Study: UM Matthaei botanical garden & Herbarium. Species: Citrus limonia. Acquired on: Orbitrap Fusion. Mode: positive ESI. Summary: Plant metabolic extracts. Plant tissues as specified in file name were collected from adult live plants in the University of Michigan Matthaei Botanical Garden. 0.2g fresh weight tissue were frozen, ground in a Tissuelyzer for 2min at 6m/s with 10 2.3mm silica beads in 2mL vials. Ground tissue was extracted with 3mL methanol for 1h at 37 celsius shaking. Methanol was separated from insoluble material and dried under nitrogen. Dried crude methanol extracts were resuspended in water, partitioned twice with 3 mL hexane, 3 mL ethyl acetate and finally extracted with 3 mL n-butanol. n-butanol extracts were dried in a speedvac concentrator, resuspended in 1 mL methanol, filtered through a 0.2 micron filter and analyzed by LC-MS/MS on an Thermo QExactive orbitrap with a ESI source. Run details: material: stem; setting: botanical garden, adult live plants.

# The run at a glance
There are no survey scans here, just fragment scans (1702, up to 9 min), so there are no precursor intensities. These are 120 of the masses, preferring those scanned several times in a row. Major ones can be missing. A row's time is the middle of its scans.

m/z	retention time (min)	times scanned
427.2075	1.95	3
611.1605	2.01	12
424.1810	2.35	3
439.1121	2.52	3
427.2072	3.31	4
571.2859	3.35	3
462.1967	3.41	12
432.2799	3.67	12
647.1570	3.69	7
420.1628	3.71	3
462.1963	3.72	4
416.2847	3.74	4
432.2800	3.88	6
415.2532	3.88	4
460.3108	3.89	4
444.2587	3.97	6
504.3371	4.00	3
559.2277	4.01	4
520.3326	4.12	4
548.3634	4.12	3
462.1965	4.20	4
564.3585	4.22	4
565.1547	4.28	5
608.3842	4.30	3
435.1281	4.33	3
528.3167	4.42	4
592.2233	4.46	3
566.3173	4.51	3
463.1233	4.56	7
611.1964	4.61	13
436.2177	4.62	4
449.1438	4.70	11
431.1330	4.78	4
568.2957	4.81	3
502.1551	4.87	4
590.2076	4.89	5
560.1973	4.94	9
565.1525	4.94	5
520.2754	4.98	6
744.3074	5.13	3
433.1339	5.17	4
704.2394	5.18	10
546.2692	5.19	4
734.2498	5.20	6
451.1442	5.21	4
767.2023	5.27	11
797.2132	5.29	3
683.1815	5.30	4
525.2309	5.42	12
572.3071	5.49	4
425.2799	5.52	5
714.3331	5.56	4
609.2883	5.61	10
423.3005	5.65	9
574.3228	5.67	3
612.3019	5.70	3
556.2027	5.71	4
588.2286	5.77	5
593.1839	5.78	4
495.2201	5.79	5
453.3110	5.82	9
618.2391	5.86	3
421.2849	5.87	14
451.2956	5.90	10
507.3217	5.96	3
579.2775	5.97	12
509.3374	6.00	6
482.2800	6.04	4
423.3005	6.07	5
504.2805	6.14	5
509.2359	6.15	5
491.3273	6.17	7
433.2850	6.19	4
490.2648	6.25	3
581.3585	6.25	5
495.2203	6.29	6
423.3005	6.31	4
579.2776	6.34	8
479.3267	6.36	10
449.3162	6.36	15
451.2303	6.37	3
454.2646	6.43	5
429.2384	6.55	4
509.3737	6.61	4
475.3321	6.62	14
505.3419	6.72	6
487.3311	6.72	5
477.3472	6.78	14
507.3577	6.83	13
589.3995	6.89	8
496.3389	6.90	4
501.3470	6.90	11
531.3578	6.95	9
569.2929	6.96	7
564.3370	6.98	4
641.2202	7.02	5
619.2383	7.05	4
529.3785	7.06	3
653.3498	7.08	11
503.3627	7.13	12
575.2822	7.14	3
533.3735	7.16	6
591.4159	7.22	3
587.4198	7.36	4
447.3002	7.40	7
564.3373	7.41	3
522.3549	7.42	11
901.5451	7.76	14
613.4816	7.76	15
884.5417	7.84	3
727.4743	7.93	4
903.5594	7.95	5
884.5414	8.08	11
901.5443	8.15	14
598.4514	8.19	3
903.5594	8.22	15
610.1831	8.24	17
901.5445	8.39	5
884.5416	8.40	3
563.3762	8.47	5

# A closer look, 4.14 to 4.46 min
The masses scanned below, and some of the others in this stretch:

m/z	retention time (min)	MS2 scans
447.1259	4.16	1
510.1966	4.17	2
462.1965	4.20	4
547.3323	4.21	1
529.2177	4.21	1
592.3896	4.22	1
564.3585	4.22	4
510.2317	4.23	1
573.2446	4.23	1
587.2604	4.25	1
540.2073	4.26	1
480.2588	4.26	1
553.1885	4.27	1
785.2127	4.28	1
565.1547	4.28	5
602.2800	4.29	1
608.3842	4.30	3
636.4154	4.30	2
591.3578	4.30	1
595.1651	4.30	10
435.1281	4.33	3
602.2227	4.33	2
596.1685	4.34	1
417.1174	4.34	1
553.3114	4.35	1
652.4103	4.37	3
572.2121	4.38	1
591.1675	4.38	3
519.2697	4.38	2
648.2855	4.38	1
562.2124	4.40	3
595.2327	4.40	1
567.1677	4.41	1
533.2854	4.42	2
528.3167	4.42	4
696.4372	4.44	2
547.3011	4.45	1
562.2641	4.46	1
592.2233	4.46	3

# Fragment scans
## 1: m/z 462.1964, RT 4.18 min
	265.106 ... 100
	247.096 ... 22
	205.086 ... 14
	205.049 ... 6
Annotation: C20H32NO11+; most likely C20H28O11 as [M+NH4]+. No structure assigned. Estimated probability 0.99.
Peak assignments:
265.106 C14H17O5+ loss of C6H15NO6
247.096 C14H15O4+
205.086 C12H13O3+
205.049 C11H9O4+

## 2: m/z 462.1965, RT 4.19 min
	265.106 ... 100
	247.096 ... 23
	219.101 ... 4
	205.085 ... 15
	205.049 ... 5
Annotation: C20H32NO11+; most likely C20H28O11 as [M+NH4]+. No structure assigned. Estimated probability 0.99.
Peak assignments:
265.106 C14H17O5+ loss of C6H15NO6
247.096 C14H15O4+
219.101 C13H15O3+
205.085 C12H13O3+
205.049 C11H9O4+

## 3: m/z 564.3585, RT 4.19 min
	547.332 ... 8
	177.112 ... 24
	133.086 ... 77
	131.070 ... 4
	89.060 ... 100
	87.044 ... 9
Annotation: C24H50O13, seen as [M+NH4]+. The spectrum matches dodecaethylene glycol, C(COCCOCCOCCOCCOCCOCCOCCOCCOCCO)OCCOCCO (MSI level 2). Compound class: Organic oxygen compounds / Organooxygen compounds.
Peak assignments:
547.332 C24H51O13+ loss of NH3
177.112 C8H17O4+ (piece *CCOCCOCCOCCO)
133.086 C6H13O3+ (piece *CCOCCOCCO)
131.070 C6H11O3+
89.060 C4H9O2+ (piece *CCOCCO)
87.044 C4H7O2+

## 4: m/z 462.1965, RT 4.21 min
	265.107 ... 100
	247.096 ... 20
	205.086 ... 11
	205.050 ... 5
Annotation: C20H32NO11+; most likely C20H28O11 as [M+NH4]+. No structure assigned. Estimated probability 0.99.
Peak assignments:
265.107 C14H17O5+ loss of C6H15NO6
247.096 C14H15O4+
205.086 C12H13O3+
205.050 C11H9O4+

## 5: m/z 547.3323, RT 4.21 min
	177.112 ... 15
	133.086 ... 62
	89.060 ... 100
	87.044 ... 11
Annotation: Appears at about the same time as scan 3, and together they fit one molecule, C24H50O13, as [M+NH4]+ there and [M+H]+ here. [M+H]+ of C24H50O13, probably dodecaethylene glycol, OCCOCCOCCOCCOCCOCCOCCOCCOCCOCCOCCOCCO. Estimated probability 0.84. Class: Organooxygen compounds.
Ranked candidates for C24H50O13 [M+H]+:
84% dodecaethylene glycol, OCCOCCOCCOCCOCCOCCOCCOCCOCCOCCOCCOCCO
16% none of these
Peak assignments:
177.112 C8H17O4+ (piece *CCOCCOCCOCCO)
133.086 C6H13O3+ (piece *CCOCCOCCO)
89.060 C4H9O2+ (piece *CCOCCO)
87.044 C4H7O2+

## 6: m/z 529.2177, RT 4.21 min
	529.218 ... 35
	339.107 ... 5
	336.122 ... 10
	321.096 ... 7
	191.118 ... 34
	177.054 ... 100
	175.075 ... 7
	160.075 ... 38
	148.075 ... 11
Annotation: C27H33N2O9+; most likely C27H32N2O9 as [M+H]+. No structure assigned. Estimated probability 0.98. Class: Organooxygen compounds.
Peak assignments:
529.218 C27H33N2O9+ precursor
339.107 C16H19O8+ loss of C11H14N2O
336.122 C20H18NO4+ loss of C7H15NO5
191.118 C11H15N2O+
177.054 C10H9O3+
175.075 C11H11O2+
160.075 C10H10NO+
148.075 C9H10NO+

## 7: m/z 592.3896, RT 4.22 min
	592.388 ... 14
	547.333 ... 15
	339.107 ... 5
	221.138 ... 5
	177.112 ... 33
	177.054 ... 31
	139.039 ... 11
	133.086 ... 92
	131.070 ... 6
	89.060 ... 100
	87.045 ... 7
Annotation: C26H58NO13+; most likely C26H54O13 as [M+NH4]+. No structure assigned. Estimated probability 0.76. Class: Organooxygen compounds.
Ranked candidates for C26H54O13 [M+NH4]+:
43% CCOCCOCCOCCOCCOCCOCCOCCOCCOCCOCCOCCOCCO
5% OCCOCCOCCOCCOCCOCCCCOCCOCCOCCOCCOCCOCCO
52% none of these
Peak assignments:
592.388 C26H58NO13+ precursor
547.333 C24H51O13+ loss of C2H7N
221.138 C10H21O5+
177.112 C8H17O4+
177.054 C10H9O3+
139.039 C7H7O3+
133.086 C6H13O3+
131.070 C6H11O3+
89.060 C4H9O2+
87.045 C4H7O2+

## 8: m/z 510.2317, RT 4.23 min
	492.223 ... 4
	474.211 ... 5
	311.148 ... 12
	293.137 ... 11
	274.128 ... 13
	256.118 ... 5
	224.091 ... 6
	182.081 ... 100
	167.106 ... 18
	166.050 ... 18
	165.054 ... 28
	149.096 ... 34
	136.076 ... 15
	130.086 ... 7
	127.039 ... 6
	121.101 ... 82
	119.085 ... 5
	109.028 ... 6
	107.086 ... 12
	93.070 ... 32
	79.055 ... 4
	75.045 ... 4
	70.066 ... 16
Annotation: Ion formula probably C25H36NO10+. Estimated probability 0.57.
Peak assignments:
492.223 C25H34NO9+ loss of H2O
274.128 C12H20NO6+
256.118 C12H18NO5+
224.091 C11H14NO4+
182.081 C9H12NO3+
167.106 C10H15O2+
166.050 C8H8NO3+
165.054 C9H9O3+
149.096 C10H13O+
136.076 C8H10NO+
130.086 C6H12NO2+
127.039 C6H7O3+
121.101 C9H13+
119.085 C9H11+
109.028 C6H5O2+
107.086 C8H11+
93.070 C7H9+
79.055 C6H7+
75.045 C3H7O2+
70.066 C4H8N+

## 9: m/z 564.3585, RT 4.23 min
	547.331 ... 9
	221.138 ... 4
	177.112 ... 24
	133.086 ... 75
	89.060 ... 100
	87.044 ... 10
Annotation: dodecaethylene glycol, C24H50O13, [M+NH4]+, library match (level 2). SMILES OCCOCCOCCOCCOCCOCCOCCOCCOCCOCCOCCOCCO. (Organic oxygen compounds > Organooxygen compounds).
Peak assignments:
221.138 C10H21O5+ (piece *CCOCCOCCOCCOCCO)
177.112 C8H17O4+ (piece *CCOCCOCCOCCO)
133.086 C6H13O3+ (piece *CCOCCOCCO)
89.060 C4H9O2+ (piece *CCOCCO)
87.044 C4H7O2+

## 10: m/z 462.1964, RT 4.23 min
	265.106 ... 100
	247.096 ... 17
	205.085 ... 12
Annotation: C20H32NO11+; most likely C20H28O11 as [M+NH4]+. No structure assigned. Estimated probability 0.99.
Peak assignments:
265.106 C14H17O5+ loss of C6H15NO6
247.096 C14H15O4+
205.085 C12H13O3+

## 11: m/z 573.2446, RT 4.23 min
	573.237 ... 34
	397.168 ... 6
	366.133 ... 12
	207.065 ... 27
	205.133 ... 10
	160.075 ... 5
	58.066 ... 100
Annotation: C29H37N2O10+; most likely C29H36N2O10 as [M+H]+. No structure assigned. Estimated probability 0.80.
Ranked candidates for C29H36N2O10 [M+H]+:
9% COc1cc(C=CC(=O)OCC2OC(Oc3ccc4[nH]cc(CCN(C)C)c4c3)C(O)C(O)C2O)cc(OC)c1O (in silico)
6% COc1cc(C=CC(=O)Oc2cccc3[nH]cc(CCN(C)C)c23)cc(OC)c1OC1OC(CO)C(O)C(O)C1O (in silico)
85% none of these
Peak assignments:
366.133 C21H20NO5+
207.065 C11H11O4+
205.133 C12H17N2O+
58.066 C3H8N+

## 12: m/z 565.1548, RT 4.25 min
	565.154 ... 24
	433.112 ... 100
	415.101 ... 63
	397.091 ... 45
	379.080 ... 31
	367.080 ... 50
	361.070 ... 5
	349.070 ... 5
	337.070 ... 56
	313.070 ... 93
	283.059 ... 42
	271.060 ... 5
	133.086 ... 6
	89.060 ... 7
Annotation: C26H29O14+; most likely C26H28O14 as [M+H]+. No structure assigned. Estimated probability 0.99.
Ranked candidates for C26H28O14 [M+H]+:
34% O=c1cc(-c2ccc(O)cc2)oc2c(C3OC(CO)C(O)C(O)C3OC3OCC(O)C(O)C3O)c(O)cc(O)c12
13% Isovitexin 2''-O-arabinoside, O=c1cc(-c2ccc(O)cc2)oc2cc(O)c(C3OC(CO)C(O)C(O)C3OC3OCC(O)C(O)C3O)c(O)c12
53% none of these
Peak assignments:
565.154 C26H29O14+ precursor
433.112 C21H21O10+ loss of C5H8O4
415.101 C21H19O9+ loss of C5H10O5
397.091 C21H17O8+ loss of C5H12O6
367.080 C20H15O7+ loss of C6H14O7
271.060 C15H11O5+
133.086 C6H13O3+
89.060 C4H9O2+

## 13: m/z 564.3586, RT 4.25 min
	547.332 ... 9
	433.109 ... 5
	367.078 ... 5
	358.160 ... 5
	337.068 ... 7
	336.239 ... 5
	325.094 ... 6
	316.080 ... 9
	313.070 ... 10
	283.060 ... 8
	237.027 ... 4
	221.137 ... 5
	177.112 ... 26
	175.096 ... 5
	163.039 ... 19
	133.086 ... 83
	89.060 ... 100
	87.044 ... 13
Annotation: [M+NH4]+ of C24H50O13. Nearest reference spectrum dodecaethylene glycol, OCCOCCOCCOCCOCCOCCOCCOCCOCCOCCOCCOCCO; the fit is partial, so an isomer is as likely. (Organic oxygen compounds > Organooxygen compounds).
Peak assignments:
547.332 C24H51O13+ loss of NH3
177.112 C8H17O4+
175.096 C8H15O4+
133.086 C6H13O3+
89.060 C4H9O2+
87.044 C4H7O2+

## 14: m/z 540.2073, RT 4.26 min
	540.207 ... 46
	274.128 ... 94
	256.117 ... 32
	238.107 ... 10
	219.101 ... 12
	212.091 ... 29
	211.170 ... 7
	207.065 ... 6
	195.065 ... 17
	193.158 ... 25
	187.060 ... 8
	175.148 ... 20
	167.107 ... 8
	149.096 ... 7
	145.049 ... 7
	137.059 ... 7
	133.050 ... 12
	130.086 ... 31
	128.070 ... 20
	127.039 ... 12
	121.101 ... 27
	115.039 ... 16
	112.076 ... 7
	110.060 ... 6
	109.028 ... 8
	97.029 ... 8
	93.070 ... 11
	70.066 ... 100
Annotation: Ion formula probably C25H34NO12+. Estimated probability 0.78.
Peak assignments:
540.207 C25H34NO12+ precursor
274.128 C12H20NO6+
238.107 C12H16NO4+
219.101 C13H15O3+
212.091 C10H14NO4+
211.170 C13H23O2+
207.065 C11H11O4+
195.065 C10H11O4+
193.158 C13H21O+
187.060 C8H11O5+
175.148 C13H19+
167.107 C10H15O2+
149.096 C10H13O+
145.049 C6H9O4+
137.059 C8H9O2+
133.050 C5H9O4+
130.086 C6H12NO2+
128.070 C6H10NO2+
127.039 C6H7O3+
121.101 C9H13+
115.039 C5H7O3+
112.076 C6H10NO+
110.060 C6H8NO+
109.028 C6H5O2+
97.029 C5H5O2+
93.070 C7H9+
70.066 C4H8N+

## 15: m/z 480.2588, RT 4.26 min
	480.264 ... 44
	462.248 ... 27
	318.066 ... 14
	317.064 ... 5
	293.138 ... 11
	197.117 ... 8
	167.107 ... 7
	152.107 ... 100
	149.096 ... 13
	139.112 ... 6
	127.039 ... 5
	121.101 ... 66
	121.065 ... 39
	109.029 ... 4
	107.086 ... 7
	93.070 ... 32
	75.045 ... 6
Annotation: The ion is C25H38NO8+. Estimated probability 0.95. Class: Saccharolipids.
Peak assignments:
480.264 C25H38NO8+ precursor
462.248 C25H36NO7+ loss of H2O
293.138 C16H21O5+ loss of C9H17NO3
197.117 C11H17O3+
167.107 C10H15O2+
152.107 C9H14NO+
149.096 C10H13O+
139.112 C9H15O+
127.039 C6H7O3+
121.101 C9H13+
121.065 C8H9O+
109.029 C6H5O2+
107.086 C8H11+
93.070 C7H9+
75.045 C3H7O2+

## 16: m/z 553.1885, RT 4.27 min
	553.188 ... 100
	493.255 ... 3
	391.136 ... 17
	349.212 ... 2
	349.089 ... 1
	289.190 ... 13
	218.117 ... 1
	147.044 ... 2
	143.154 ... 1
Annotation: Ion formula probably C24H34NaO13+. Another ion of the same compound would help confirm this. Estimated probability 0.63.
Peak assignments:
553.188 C24H34NaO13+ precursor
391.136 C18H24NaO8+ loss of C6H10O5
349.089 C15H18NaO8+
147.044 C9H7O2+

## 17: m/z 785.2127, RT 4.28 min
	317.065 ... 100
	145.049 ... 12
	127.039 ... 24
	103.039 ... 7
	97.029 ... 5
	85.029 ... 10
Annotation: The ion is C34H41O21+. Estimated probability 0.97.
Peak assignments:
317.065 C16H13O7+
145.049 C6H9O4+
127.039 C6H7O3+
103.039 C4H7O3+
97.029 C5H5O2+
85.029 C4H5O2+

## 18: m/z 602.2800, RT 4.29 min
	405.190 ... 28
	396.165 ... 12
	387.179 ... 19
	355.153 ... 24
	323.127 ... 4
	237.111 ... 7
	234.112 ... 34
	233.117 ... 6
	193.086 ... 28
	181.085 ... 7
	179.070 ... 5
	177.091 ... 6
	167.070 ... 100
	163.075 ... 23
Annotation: The ion is C28H44NO13+. Estimated probability 1.00.
Peak assignments:
405.190 C22H29O7+ loss of C6H15NO6
396.165 C19H26NO8+
323.127 C20H19O4+
237.111 C13H17O4+
234.112 C13H16NO3+
233.117 C14H17O3+
193.086 C11H13O3+
181.085 C10H13O3+
179.070 C10H11O3+
177.091 C11H13O2+
167.070 C9H11O3+
163.075 C10H11O2+

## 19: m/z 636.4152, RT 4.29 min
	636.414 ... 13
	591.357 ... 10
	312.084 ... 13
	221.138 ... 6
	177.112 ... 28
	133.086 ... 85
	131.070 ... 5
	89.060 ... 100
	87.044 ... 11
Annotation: C28H62NO14+; most likely C28H58O14 as [M+NH4]+. No structure assigned. Estimated probability 0.92.
Ranked candidates for C28H58O14 [M+NH4]+:
19% CCOCCOCCOCCOCCOCCOCCOCCOCCOCCOCCOCCOCCOCCO
13% OCCOCCOCCOCCOCCOCCOCCCCOCCOCCOCCOCCOCCOCCO (in silico)
68% none of these
Peak assignments:
636.414 C28H62NO14+ precursor
591.357 C26H55O14+ loss of C2H7N
221.138 C10H21O5+
177.112 C8H17O4+
133.086 C6H13O3+
131.070 C6H11O3+
89.060 C4H9O2+
87.044 C4H7O2+

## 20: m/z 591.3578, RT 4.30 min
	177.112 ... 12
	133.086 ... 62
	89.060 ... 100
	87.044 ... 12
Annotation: [M+H]+, C26H54O14, OCCOCCOCCOCCOCCOCCOCCOCCOCCOCCOCCOCCOCCO, HO-PEG13-OH [level 2].
Peak assignments:
177.112 C8H17O4+ (piece *CCOCCOCCOCCO)
133.086 C6H13O3+ (piece *CCOCCOCCO)
89.060 C4H9O2+ (piece *CCOCCO)
87.044 C4H7O2+

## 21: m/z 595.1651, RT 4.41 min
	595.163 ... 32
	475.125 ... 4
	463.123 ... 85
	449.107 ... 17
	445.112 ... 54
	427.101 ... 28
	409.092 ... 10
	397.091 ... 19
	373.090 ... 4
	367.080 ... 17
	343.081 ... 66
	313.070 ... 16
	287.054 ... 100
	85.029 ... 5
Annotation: The ion is C27H31O15+. Estimated probability 1.00. Class: Flavonoids.
Peak assignments:
595.163 C27H31O15+ precursor
475.125 C23H23O11+ loss of C4H8O4
463.123 C22H23O11+ loss of C5H8O4
449.107 C21H21O11+ loss of C6H10O4
445.112 C22H21O10+ loss of C5H10O5
427.101 C22H19O9+ loss of C5H12O6
397.091 C21H17O8+ loss of C6H14O7
367.080 C20H15O7+
343.081 C18H15O7+
287.054 C15H11O6+
85.029 C4H5O2+

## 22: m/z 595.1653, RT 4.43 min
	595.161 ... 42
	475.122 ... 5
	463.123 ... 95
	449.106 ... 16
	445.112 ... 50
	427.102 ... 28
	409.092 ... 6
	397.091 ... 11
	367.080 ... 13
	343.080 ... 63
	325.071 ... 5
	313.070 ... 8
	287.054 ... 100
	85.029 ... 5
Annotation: The ion is C27H31O15+. Estimated probability 1.00. Class: Flavonoids.
Peak assignments:
595.161 C27H31O15+ precursor
475.122 C23H23O11+ loss of C4H8O4
463.123 C22H23O11+ loss of C5H8O4
445.112 C22H21O10+ loss of C5H10O5
427.102 C22H19O9+ loss of C5H12O6
397.091 C21H17O8+ loss of C6H14O7
343.080 C18H15O7+
325.071 C18H13O6+
313.070 C17H13O6+
287.054 C15H11O6+
85.029 C4H5O2+

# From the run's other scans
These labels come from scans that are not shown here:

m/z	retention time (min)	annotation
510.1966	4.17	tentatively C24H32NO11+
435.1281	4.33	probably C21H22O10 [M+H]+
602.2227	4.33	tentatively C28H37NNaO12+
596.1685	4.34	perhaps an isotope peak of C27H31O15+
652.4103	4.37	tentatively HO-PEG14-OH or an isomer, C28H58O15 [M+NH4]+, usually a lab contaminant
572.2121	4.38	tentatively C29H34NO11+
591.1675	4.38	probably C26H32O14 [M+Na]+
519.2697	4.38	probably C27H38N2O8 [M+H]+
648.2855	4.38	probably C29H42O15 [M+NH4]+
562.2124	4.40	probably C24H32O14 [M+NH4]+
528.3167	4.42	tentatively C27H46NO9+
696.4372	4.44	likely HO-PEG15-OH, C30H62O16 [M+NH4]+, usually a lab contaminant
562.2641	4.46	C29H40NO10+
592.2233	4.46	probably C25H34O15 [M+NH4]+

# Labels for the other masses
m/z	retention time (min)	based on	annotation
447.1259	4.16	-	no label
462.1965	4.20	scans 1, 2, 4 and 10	probably C20H28O11 [M+NH4]+
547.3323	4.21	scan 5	likely dodecaethylene glycol, C24H50O13 [M+H]+, usually a lab contaminant
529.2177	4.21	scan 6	probably C27H32N2O9 [M+H]+
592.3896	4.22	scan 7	probably C26H54O13 [M+NH4]+, in a PEG-type series, so probably a contaminant
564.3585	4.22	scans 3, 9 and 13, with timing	probably [M+NH4]+ of the molecule that gives 547.3323 (likely dodecaethylene glycol), usually a lab contaminant
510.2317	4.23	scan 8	tentatively C25H36NO10+
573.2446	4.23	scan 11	probably C29H36N2O10 [M+H]+
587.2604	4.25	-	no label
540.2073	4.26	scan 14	tentatively C25H34NO12+
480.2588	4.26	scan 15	C25H38NO8+
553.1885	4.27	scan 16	tentatively C24H34NaO13+
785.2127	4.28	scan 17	C34H41O21+
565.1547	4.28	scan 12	probably C26H28O14 [M+H]+
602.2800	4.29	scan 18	C28H44NO13+
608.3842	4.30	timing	probably [M+NH4]+ of the molecule that gives 591.3578 (putatively HO-PEG13-OH), usually a lab contaminant
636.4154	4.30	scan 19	probably C28H58O14 [M+NH4]+, in a PEG-type series, so probably a contaminant
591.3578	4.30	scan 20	putatively HO-PEG13-OH, C26H54O14 [M+H]+, usually a lab contaminant
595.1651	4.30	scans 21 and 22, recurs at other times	C27H31O15+ (perhaps background, or a peak's tail)
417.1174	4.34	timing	probably [M+H-H2O]+ of the molecule that gives 435.1281 (C21H22O10)
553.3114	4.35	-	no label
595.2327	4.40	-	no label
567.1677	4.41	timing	probably [M+Na]+ of the molecule that gives 562.2124 (C24H32O14)
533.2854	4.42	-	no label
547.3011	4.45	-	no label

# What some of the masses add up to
- At 4.21 min, 2 masses probably come from one molecule, likely dodecaethylene glycol (C24H50O13), usually a lab contaminant: 547.3323 [M+H]+ and 564.3585 [M+NH4]+.
- At 4.30 min, 2 masses probably come from one molecule, putatively HO-PEG13-OH (C26H54O14), usually a lab contaminant: 591.3578 [M+H]+ and 608.3842 [M+NH4]+.
- At 4.33 min, 2 masses probably come from one molecule, C21H22O10: 435.1281 [M+H]+ and 417.1174 [M+H-H2O]+.
- At 4.40 min, 2 masses probably come from one molecule, C24H32O14: 562.2124 [M+NH4]+ and 567.1677 [M+Na]+.